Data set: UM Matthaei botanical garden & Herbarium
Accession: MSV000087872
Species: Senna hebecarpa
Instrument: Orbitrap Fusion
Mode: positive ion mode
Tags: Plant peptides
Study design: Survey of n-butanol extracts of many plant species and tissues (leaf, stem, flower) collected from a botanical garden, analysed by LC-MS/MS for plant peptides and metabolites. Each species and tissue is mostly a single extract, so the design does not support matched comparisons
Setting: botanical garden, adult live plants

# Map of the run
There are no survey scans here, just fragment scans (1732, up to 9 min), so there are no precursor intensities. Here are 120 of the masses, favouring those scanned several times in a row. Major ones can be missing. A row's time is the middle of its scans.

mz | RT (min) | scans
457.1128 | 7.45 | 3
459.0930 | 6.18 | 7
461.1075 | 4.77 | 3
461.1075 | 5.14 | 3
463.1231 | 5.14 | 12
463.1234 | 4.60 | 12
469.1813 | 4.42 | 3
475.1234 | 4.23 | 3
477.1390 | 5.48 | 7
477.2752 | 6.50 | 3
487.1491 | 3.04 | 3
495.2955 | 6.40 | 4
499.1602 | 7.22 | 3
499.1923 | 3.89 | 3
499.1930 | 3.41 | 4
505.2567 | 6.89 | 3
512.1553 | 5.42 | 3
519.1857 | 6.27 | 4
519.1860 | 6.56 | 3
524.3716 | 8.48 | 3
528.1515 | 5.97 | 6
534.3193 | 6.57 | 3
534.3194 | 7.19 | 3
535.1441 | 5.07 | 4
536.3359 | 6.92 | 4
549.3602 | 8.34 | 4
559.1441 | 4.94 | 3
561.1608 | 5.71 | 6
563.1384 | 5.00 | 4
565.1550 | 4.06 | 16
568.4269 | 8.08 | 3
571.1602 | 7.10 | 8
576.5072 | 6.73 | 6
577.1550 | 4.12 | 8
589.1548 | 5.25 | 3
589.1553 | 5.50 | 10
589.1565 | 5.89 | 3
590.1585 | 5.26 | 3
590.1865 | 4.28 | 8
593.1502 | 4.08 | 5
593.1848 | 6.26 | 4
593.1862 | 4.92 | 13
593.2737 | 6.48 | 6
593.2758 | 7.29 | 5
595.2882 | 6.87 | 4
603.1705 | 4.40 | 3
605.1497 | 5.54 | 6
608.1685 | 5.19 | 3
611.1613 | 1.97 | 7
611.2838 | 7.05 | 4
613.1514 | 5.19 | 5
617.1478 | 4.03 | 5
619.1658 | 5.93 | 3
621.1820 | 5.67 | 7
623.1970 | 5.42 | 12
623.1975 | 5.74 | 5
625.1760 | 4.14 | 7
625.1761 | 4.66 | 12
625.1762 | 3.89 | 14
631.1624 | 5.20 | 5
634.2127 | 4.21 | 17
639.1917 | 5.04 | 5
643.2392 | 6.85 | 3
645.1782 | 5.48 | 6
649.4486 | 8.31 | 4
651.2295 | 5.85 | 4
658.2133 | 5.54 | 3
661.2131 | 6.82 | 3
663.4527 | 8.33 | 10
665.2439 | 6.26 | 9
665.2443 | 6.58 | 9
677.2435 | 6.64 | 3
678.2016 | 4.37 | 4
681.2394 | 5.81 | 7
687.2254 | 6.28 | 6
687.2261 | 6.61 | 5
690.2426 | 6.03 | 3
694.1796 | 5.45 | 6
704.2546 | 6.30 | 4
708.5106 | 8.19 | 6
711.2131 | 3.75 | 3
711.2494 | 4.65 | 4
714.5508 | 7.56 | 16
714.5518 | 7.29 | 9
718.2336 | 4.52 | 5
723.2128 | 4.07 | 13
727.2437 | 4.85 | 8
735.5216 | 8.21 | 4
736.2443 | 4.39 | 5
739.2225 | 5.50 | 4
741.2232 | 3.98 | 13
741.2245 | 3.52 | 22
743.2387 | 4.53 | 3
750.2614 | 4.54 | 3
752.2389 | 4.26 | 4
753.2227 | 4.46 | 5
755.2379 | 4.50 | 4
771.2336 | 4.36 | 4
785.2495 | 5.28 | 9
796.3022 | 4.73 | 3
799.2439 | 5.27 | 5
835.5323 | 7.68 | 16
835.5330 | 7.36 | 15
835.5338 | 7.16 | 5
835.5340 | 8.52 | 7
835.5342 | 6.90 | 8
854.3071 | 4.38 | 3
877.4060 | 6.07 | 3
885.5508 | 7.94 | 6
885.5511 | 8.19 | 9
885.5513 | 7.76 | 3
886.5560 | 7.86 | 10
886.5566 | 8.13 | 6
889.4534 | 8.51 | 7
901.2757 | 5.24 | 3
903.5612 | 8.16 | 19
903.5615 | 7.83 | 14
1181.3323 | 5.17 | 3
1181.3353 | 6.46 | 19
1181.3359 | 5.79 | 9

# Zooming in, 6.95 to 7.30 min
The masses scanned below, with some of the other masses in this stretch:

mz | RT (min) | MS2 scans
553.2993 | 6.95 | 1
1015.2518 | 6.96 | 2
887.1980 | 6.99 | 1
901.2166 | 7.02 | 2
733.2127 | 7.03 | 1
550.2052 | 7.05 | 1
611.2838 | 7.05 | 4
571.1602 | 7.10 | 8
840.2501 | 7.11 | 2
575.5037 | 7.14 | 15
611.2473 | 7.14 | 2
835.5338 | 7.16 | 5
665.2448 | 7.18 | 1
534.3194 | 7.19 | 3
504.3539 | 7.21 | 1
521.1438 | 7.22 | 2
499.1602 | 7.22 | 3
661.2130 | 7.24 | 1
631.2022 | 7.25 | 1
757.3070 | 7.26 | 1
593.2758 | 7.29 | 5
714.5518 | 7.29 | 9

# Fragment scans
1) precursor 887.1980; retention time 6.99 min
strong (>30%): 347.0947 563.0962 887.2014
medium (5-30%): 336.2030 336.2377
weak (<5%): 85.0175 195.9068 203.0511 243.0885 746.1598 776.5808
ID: Tentative composition C42H40NaO20+.
Peak formulas, by exact mass: 347.0947 = C12H20NaO10+; 563.0962 = C30H20NaO10+; 887.2014 = C42H40NaO20+ (precursor)

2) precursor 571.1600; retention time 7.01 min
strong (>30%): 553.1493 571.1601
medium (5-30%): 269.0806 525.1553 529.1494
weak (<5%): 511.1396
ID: C32H27O10+; most likely C32H26O10 as [M+H]+. No structure assigned.
Peak formulas, by exact mass: 269.0806 = C16H13O4+; 511.1396 = C30H23O8+ (C2H4O2 lost); 525.1553 = C31H25O8+ (CH2O2 lost); 529.1494 = C30H25O9+ (C2H2O lost); 553.1493 = C32H25O9+ (H2O lost); 571.1601 = C32H27O10+ (precursor)

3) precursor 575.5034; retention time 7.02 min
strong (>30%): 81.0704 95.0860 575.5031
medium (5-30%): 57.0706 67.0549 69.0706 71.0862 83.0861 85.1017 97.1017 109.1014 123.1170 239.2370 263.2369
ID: Composition C37H67O4+; not identified further. Likely class: Glycerolipids.
Peak formulas, by exact mass: 57.0706 = C4H9+; 67.0549 = C5H7+; 69.0706 = C5H9+; 71.0862 = C5H11+; 81.0704 = C6H9+; 83.0861 = C6H11+; 85.1017 = C6H13+; 95.0860 = C7H11+; 97.1017 = C7H13+; 109.1014 = C8H13+; 123.1170 = C9H15+; 239.2370 = C16H31O+; 263.2369 = C18H31O+; 575.5031 = C37H67O4+ (precursor)

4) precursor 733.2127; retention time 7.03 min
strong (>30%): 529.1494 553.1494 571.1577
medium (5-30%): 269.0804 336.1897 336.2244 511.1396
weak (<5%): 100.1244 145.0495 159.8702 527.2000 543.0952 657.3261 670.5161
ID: Tentative composition C38H37O15+.
Peak formulas, by exact mass: 145.0495 = C6H9O4+; 269.0804 = C16H13O4+; 511.1396 = C30H23O8+; 529.1494 = C30H25O9+; 543.0952 = C29H19O11+; 553.1494 = C32H25O9+; 571.1577 = C32H27O10+
Structure candidates for C38H36O15 [M+H]+, most likely first: COc1cc(OC2OC(CO)C(O)C(O)C2O)c2c(O)c3c(c(-c4c(OC)cc5c(c4O)C(=O)c4c(O)cc(C)cc4C5=O)c2c1)CC(C)(O)CC3=O, p=0.17; none of these, p=0.83

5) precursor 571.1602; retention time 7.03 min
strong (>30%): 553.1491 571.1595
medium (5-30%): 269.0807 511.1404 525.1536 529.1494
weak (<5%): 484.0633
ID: Composition C32H27O10+; not identified further.
Peak formulas, by exact mass: 269.0807 = C16H13O4+; 511.1404 = C30H23O8+ (C2H4O2 lost); 525.1536 = C31H25O8+ (CH2O2 lost); 529.1494 = C30H25O9+ (C2H2O lost); 553.1491 = C32H25O9+ (H2O lost); 571.1595 = C32H27O10+ (precursor)

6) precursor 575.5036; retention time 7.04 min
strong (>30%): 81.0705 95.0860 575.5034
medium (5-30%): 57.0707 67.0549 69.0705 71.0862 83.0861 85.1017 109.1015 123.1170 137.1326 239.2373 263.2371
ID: Composition C37H67O4+; not identified further. Likely class: Glycerolipids.
Peak formulas, by exact mass: 57.0707 = C4H9+; 67.0549 = C5H7+; 69.0705 = C5H9+; 71.0862 = C5H11+; 81.0705 = C6H9+; 83.0861 = C6H11+; 85.1017 = C6H13+; 95.0860 = C7H11+; 109.1015 = C8H13+; 123.1170 = C9H15+; 137.1326 = C10H17+; 239.2373 = C16H31O+; 263.2371 = C18H31O+; 575.5034 = C37H67O4+ (precursor)

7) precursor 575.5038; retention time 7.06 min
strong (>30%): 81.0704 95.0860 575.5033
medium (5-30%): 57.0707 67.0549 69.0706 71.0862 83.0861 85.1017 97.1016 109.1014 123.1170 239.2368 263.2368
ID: Composition C37H67O4+; not identified further. Likely class: Glycerolipids.
Peak formulas, by exact mass: 57.0707 = C4H9+; 67.0549 = C5H7+; 69.0706 = C5H9+; 71.0862 = C5H11+; 81.0704 = C6H9+; 83.0861 = C6H11+; 85.1017 = C6H13+; 95.0860 = C7H11+; 97.1016 = C7H13+; 109.1014 = C8H13+; 123.1170 = C9H15+; 239.2368 = C16H31O+; 263.2368 = C18H31O+; 575.5033 = C37H67O4+ (precursor)

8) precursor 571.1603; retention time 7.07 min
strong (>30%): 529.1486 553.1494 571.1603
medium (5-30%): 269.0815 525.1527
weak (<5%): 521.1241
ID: C32H27O10+; most likely C32H26O10 as [M+H]+. No structure assigned.
Peak formulas, by exact mass: 269.0815 = C16H13O4+; 525.1527 = C31H25O8+ (CH2O2 lost); 529.1486 = C30H25O9+ (C2H2O lost); 553.1494 = C32H25O9+ (H2O lost); 571.1603 = C32H27O10+ (precursor)

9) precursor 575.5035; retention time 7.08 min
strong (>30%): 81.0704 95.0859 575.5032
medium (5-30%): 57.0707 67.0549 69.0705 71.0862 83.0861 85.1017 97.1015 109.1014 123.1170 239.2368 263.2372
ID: Composition C37H67O4+; not identified further. Likely class: Glycerolipids.
Peak formulas, by exact mass: 57.0707 = C4H9+; 67.0549 = C5H7+; 69.0705 = C5H9+; 71.0862 = C5H11+; 81.0704 = C6H9+; 83.0861 = C6H11+; 85.1017 = C6H13+; 95.0859 = C7H11+; 97.1015 = C7H13+; 109.1014 = C8H13+; 123.1170 = C9H15+; 239.2368 = C16H31O+; 263.2372 = C18H31O+; 575.5032 = C37H67O4+ (precursor)

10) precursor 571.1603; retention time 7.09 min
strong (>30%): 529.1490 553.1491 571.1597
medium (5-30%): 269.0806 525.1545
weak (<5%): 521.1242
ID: C32H27O10+; most likely C32H26O10 as [M+H]+. No structure assigned.
Peak formulas, by exact mass: 269.0806 = C16H13O4+; 525.1545 = C31H25O8+ (CH2O2 lost); 529.1490 = C30H25O9+ (C2H2O lost); 553.1491 = C32H25O9+ (H2O lost); 571.1597 = C32H27O10+ (precursor)

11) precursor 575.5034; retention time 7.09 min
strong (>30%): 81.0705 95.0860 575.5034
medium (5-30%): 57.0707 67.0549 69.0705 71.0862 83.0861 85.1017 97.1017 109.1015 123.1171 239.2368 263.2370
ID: Composition C37H67O4+; not identified further. Likely class: Glycerolipids.
Peak formulas, by exact mass: 57.0707 = C4H9+; 67.0549 = C5H7+; 69.0705 = C5H9+; 71.0862 = C5H11+; 81.0705 = C6H9+; 83.0861 = C6H11+; 85.1017 = C6H13+; 95.0860 = C7H11+; 97.1017 = C7H13+; 109.1015 = C8H13+; 123.1171 = C9H15+; 239.2368 = C16H31O+; 263.2370 = C18H31O+; 575.5034 = C37H67O4+ (precursor)

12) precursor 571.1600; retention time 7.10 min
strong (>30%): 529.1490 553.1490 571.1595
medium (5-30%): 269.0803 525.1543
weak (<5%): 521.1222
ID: C32H27O10+; most likely C32H26O10 as [M+H]+. No structure assigned.
Peak formulas, by exact mass: 269.0803 = C16H13O4+; 525.1543 = C31H25O8+ (CH2O2 lost); 529.1490 = C30H25O9+ (C2H2O lost); 553.1490 = C32H25O9+ (H2O lost); 571.1595 = C32H27O10+ (precursor)

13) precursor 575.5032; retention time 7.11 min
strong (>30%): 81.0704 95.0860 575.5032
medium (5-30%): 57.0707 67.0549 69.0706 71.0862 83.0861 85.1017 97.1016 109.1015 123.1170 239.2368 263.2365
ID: Composition C37H67O4+; not identified further. Likely class: Glycerolipids.
Peak formulas, by exact mass: 57.0707 = C4H9+; 67.0549 = C5H7+; 69.0706 = C5H9+; 71.0862 = C5H11+; 81.0704 = C6H9+; 83.0861 = C6H11+; 85.1017 = C6H13+; 95.0860 = C7H11+; 97.1016 = C7H13+; 109.1015 = C8H13+; 123.1170 = C9H15+; 239.2368 = C16H31O+; 263.2365 = C18H31O+; 575.5032 = C37H67O4+ (precursor)

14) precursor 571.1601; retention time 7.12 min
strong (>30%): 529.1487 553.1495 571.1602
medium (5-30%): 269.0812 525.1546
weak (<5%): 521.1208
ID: C32H27O10+; most likely C32H26O10 as [M+H]+. No structure assigned.
Peak formulas, by exact mass: 269.0812 = C16H13O4+; 521.1208 = C31H21O8+; 525.1546 = C31H25O8+ (CH2O2 lost); 529.1487 = C30H25O9+ (C2H2O lost); 553.1495 = C32H25O9+ (H2O lost); 571.1602 = C32H27O10+ (precursor)

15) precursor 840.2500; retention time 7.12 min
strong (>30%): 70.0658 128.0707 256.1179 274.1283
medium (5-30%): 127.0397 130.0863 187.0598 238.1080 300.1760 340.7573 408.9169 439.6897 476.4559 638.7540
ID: Low-mass fragments fit 127.0397 C6H7O3+, 70.0658 C4H8N+.

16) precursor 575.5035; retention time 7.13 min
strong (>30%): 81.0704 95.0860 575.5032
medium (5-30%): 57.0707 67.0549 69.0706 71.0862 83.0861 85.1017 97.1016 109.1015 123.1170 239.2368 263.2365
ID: Composition C37H67O4+; not identified further. Likely class: Glycerolipids.
Peak formulas, by exact mass: 57.0707 = C4H9+; 67.0549 = C5H7+; 69.0706 = C5H9+; 71.0862 = C5H11+; 81.0704 = C6H9+; 83.0861 = C6H11+; 85.1017 = C6H13+; 95.0860 = C7H11+; 97.1016 = C7H13+; 109.1015 = C8H13+; 123.1170 = C9H15+; 239.2368 = C16H31O+; 263.2365 = C18H31O+; 575.5032 = C37H67O4+ (precursor)

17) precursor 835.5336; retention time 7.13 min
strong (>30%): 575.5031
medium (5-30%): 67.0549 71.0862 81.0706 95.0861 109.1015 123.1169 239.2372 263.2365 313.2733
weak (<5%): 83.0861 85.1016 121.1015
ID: C43H80O13P+; most likely C43H79O13P as [M+H]+. No structure assigned. Likely class: Glycerophospholipids.
Peak formulas, by exact mass: 67.0549 = C5H7+; 71.0862 = C5H11+; 81.0706 = C6H9+; 83.0861 = C6H11+; 85.1016 = C6H13+; 95.0861 = C7H11+; 109.1015 = C8H13+; 123.1169 = C9H15+; 239.2372 = C16H31O+; 263.2365 = C18H31O+; 313.2733 = C19H37O3+; 575.5031 = C37H67O4+

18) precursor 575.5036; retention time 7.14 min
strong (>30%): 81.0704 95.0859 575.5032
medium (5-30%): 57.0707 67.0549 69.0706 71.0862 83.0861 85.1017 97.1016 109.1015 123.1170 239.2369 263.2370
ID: Composition C37H67O4+; not identified further. Likely class: Glycerolipids.
Peak formulas, by exact mass: 57.0707 = C4H9+; 67.0549 = C5H7+; 69.0706 = C5H9+; 71.0862 = C5H11+; 81.0704 = C6H9+; 83.0861 = C6H11+; 85.1017 = C6H13+; 95.0859 = C7H11+; 97.1016 = C7H13+; 109.1015 = C8H13+; 123.1170 = C9H15+; 239.2369 = C16H31O+; 263.2370 = C18H31O+; 575.5032 = C37H67O4+ (precursor)

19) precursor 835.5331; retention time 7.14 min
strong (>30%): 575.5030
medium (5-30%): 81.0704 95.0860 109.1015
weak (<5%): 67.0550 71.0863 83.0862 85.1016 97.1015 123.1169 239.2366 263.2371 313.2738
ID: C43H80O13P+; most likely C43H79O13P as [M+H]+. No structure assigned. Likely class: Glycerophospholipids.
Peak formulas, by exact mass: 67.0550 = C5H7+; 71.0863 = C5H11+; 81.0704 = C6H9+; 83.0862 = C6H11+; 95.0860 = C7H11+; 109.1015 = C8H13+; 123.1169 = C9H15+; 263.2371 = C18H31O+; 313.2738 = C19H37O3+; 575.5030 = C37H67O4+

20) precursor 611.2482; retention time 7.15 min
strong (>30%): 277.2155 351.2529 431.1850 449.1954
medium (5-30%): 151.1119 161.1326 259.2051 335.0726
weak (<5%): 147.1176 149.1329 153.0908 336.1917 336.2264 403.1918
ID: Losses from the precursor: C6H10O5 to 449.1954, C6H12O6 to 431.1850. Low-mass fragments fit 161.1326 C12H17+, 151.1119 C10H15O+. Tentative formulas, best first: C31H40NaO11+, score 0.08.

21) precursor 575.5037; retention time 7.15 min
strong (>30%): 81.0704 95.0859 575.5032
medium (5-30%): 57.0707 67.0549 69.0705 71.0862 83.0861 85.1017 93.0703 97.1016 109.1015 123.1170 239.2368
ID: Composition C37H67O4+; not identified further. Likely class: Glycerolipids.
Peak formulas, by exact mass: 57.0707 = C4H9+; 67.0549 = C5H7+; 69.0705 = C5H9+; 71.0862 = C5H11+; 81.0704 = C6H9+; 83.0861 = C6H11+; 85.1017 = C6H13+; 93.0703 = C7H9+; 95.0859 = C7H11+; 97.1016 = C7H13+; 109.1015 = C8H13+; 123.1170 = C9H15+; 239.2368 = C16H31O+; 575.5032 = C37H67O4+ (precursor)

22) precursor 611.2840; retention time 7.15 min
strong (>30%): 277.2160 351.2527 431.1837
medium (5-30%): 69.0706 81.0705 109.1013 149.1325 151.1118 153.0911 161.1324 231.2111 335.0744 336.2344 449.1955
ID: Tentatively the lipid PI 18:2 (C27H47O13P, [M+H]+). A better scan would help confirm this.
Peak formulas, by exact mass: 69.0706 = C5H9+; 81.0705 = C6H9+; 109.1013 = C8H13+; 149.1325 = C11H17+; 151.1118 = C10H15O+; 153.0911 = C9H13O2+; 161.1324 = C12H17+; 231.2111 = C17H27+; 277.2160 = C18H29O2+; 335.0744 = C9H20O11P+; 351.2527 = C21H35O4+; 431.1837 = C20H32O8P+; 449.1955 = C20H34O9P+

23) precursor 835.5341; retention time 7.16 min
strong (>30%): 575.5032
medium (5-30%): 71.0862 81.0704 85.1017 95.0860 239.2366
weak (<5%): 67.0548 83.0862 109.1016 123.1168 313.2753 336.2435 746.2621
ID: C43H80O13P+; most likely C43H79O13P as [M+H]+. No structure assigned. Likely class: Glycerophospholipids.
Peak formulas, by exact mass: 67.0548 = C5H7+; 71.0862 = C5H11+; 81.0704 = C6H9+; 83.0862 = C6H11+; 85.1017 = C6H13+; 95.0860 = C7H11+; 109.1016 = C8H13+; 123.1168 = C9H15+; 239.2366 = C16H31O+; 313.2753 = C19H37O3+; 575.5032 = C37H67O4+

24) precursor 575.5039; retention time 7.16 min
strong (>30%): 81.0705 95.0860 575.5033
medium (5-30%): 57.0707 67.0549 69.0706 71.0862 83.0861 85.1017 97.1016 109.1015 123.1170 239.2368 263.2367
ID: Composition C37H67O4+; not identified further. Likely class: Glycerolipids.
Peak formulas, by exact mass: 57.0707 = C4H9+; 67.0549 = C5H7+; 69.0706 = C5H9+; 71.0862 = C5H11+; 81.0705 = C6H9+; 83.0861 = C6H11+; 85.1017 = C6H13+; 95.0860 = C7H11+; 97.1016 = C7H13+; 109.1015 = C8H13+; 123.1170 = C9H15+; 239.2368 = C16H31O+; 263.2367 = C18H31O+; 575.5033 = C37H67O4+ (precursor)

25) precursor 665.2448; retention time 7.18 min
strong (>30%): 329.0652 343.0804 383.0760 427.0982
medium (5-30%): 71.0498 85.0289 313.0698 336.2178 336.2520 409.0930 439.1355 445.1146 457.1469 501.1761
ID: C32H41O15+; most likely C32H40O15 as [M+H]+. No structure assigned.
Peak formulas, by exact mass: 71.0498 = C4H7O+; 85.0289 = C4H5O2+; 313.0698 = C17H13O6+; 329.0652 = C17H13O7+; 343.0804 = C18H15O7+; 383.0760 = C20H15O8+; 445.1146 = C22H21O10+; 501.1761 = C26H29O10+

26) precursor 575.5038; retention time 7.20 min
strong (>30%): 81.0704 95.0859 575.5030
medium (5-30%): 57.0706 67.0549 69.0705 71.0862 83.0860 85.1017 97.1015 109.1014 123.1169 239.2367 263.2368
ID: Composition C37H67O4+; not identified further. Likely class: Glycerolipids.
Peak formulas, by exact mass: 57.0706 = C4H9+; 67.0549 = C5H7+; 69.0705 = C5H9+; 71.0862 = C5H11+; 81.0704 = C6H9+; 83.0860 = C6H11+; 85.1017 = C6H13+; 95.0859 = C7H11+; 97.1015 = C7H13+; 109.1014 = C8H13+; 123.1169 = C9H15+; 239.2367 = C16H31O+; 263.2368 = C18H31O+; 575.5030 = C37H67O4+ (precursor)

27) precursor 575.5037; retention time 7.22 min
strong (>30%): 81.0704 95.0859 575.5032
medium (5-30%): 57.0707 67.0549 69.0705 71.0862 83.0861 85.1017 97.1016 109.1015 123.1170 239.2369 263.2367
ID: Composition C37H67O4+; not identified further. Likely class: Glycerolipids.
Peak formulas, by exact mass: 57.0707 = C4H9+; 67.0549 = C5H7+; 69.0705 = C5H9+; 71.0862 = C5H11+; 81.0704 = C6H9+; 83.0861 = C6H11+; 85.1017 = C6H13+; 95.0859 = C7H11+; 97.1016 = C7H13+; 109.1015 = C8H13+; 123.1170 = C9H15+; 239.2369 = C16H31O+; 263.2367 = C18H31O+; 575.5032 = C37H67O4+ (precursor)

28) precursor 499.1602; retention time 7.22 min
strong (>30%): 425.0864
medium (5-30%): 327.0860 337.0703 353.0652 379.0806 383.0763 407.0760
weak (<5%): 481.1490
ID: Tentative composition C26H27O10+.
Peak formulas, by exact mass: 327.0860 = C18H15O6+; 337.0703 = C19H13O6+; 353.0652 = C19H13O7+; 379.0806 = C21H15O7+; 383.0763 = C20H15O8+; 425.0864 = C22H17O9+ (C4H10O lost); 481.1490 = C26H25O9+ (H2O lost)

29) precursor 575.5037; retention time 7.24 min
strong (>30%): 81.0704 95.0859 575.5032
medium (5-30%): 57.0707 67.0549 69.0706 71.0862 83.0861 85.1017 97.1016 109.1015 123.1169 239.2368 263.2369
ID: Composition C37H67O4+; not identified further. Likely class: Glycerolipids.
Peak formulas, by exact mass: 57.0707 = C4H9+; 67.0549 = C5H7+; 69.0706 = C5H9+; 71.0862 = C5H11+; 81.0704 = C6H9+; 83.0861 = C6H11+; 85.1017 = C6H13+; 95.0859 = C7H11+; 97.1016 = C7H13+; 109.1015 = C8H13+; 123.1169 = C9H15+; 239.2368 = C16H31O+; 263.2369 = C18H31O+; 575.5032 = C37H67O4+ (precursor)

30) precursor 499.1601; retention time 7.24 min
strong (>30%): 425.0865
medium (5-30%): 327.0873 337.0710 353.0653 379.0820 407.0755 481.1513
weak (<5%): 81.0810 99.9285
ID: Tentative composition C26H27O10+.
Peak formulas, by exact mass: 327.0873 = C18H15O6+; 337.0710 = C19H13O6+; 353.0653 = C19H13O7+; 379.0820 = C21H15O7+; 425.0865 = C22H17O9+ (C4H10O lost); 481.1513 = C26H25O9+ (H2O lost)

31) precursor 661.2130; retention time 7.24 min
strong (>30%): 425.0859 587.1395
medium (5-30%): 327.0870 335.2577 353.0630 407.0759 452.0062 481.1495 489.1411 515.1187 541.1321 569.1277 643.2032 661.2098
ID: Tentative composition C32H37O15+.
Peak formulas, by exact mass: 327.0870 = C18H15O6+; 407.0759 = C22H15O8+; 425.0859 = C22H17O9+; 481.1495 = C26H25O9+; 489.1411 = C24H25O11+; 515.1187 = C25H23O12+; 541.1321 = C27H25O12+; 587.1395 = C28H27O14+ (C4H10O lost); 643.2032 = C32H35O14+ (H2O lost); 661.2098 = C32H37O15+ (precursor)

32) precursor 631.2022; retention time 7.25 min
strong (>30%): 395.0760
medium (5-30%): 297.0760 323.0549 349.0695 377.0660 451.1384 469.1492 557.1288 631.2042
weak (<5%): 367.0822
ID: C31H35O14+; most likely C31H34O14 as [M+H]+. No structure assigned.
Peak formulas, by exact mass: 297.0760 = C17H13O5+; 323.0549 = C18H11O6+; 349.0695 = C20H13O6+; 377.0660 = C21H13O7+; 395.0760 = C21H15O8+; 451.1384 = C25H23O8+; 469.1492 = C25H25O9+; 557.1288 = C27H25O13+ (C4H10O lost); 631.2042 = C31H35O14+ (precursor)

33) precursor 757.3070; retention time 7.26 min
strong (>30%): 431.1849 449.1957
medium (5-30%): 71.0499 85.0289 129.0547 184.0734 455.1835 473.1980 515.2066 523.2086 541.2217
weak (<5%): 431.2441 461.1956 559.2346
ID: Low-mass fragments fit 85.0289 C4H5O2+, 71.0499 C4H7O+.

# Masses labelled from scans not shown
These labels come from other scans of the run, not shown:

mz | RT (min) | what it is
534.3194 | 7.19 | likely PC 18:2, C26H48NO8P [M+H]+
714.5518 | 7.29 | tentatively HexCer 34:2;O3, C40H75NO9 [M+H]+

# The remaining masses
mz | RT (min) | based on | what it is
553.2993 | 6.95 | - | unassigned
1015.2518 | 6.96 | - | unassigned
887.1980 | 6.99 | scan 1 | tentatively C42H40NaO20+
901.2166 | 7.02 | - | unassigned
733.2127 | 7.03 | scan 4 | tentatively C38H37O15+
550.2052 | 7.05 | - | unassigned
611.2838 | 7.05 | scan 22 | tentatively PI 18:2, C27H47O13P [M+H]+
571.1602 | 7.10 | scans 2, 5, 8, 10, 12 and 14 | probably C32H26O10 [M+H]+
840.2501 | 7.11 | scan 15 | unassigned
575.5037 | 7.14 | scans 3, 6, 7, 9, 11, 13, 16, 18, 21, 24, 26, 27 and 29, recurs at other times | C37H67O4+ (perhaps background, or a peak's tail)
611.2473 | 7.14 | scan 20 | unassigned
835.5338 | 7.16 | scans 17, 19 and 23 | probably C43H79O13P [M+H]+
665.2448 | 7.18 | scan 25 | probably C32H40O15 [M+H]+
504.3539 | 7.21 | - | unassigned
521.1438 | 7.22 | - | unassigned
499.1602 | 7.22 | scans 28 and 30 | tentatively C26H27O10+
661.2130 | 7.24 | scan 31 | tentatively C32H37O15+
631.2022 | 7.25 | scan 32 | probably C31H34O14 [M+H]+
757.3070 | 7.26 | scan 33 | unassigned
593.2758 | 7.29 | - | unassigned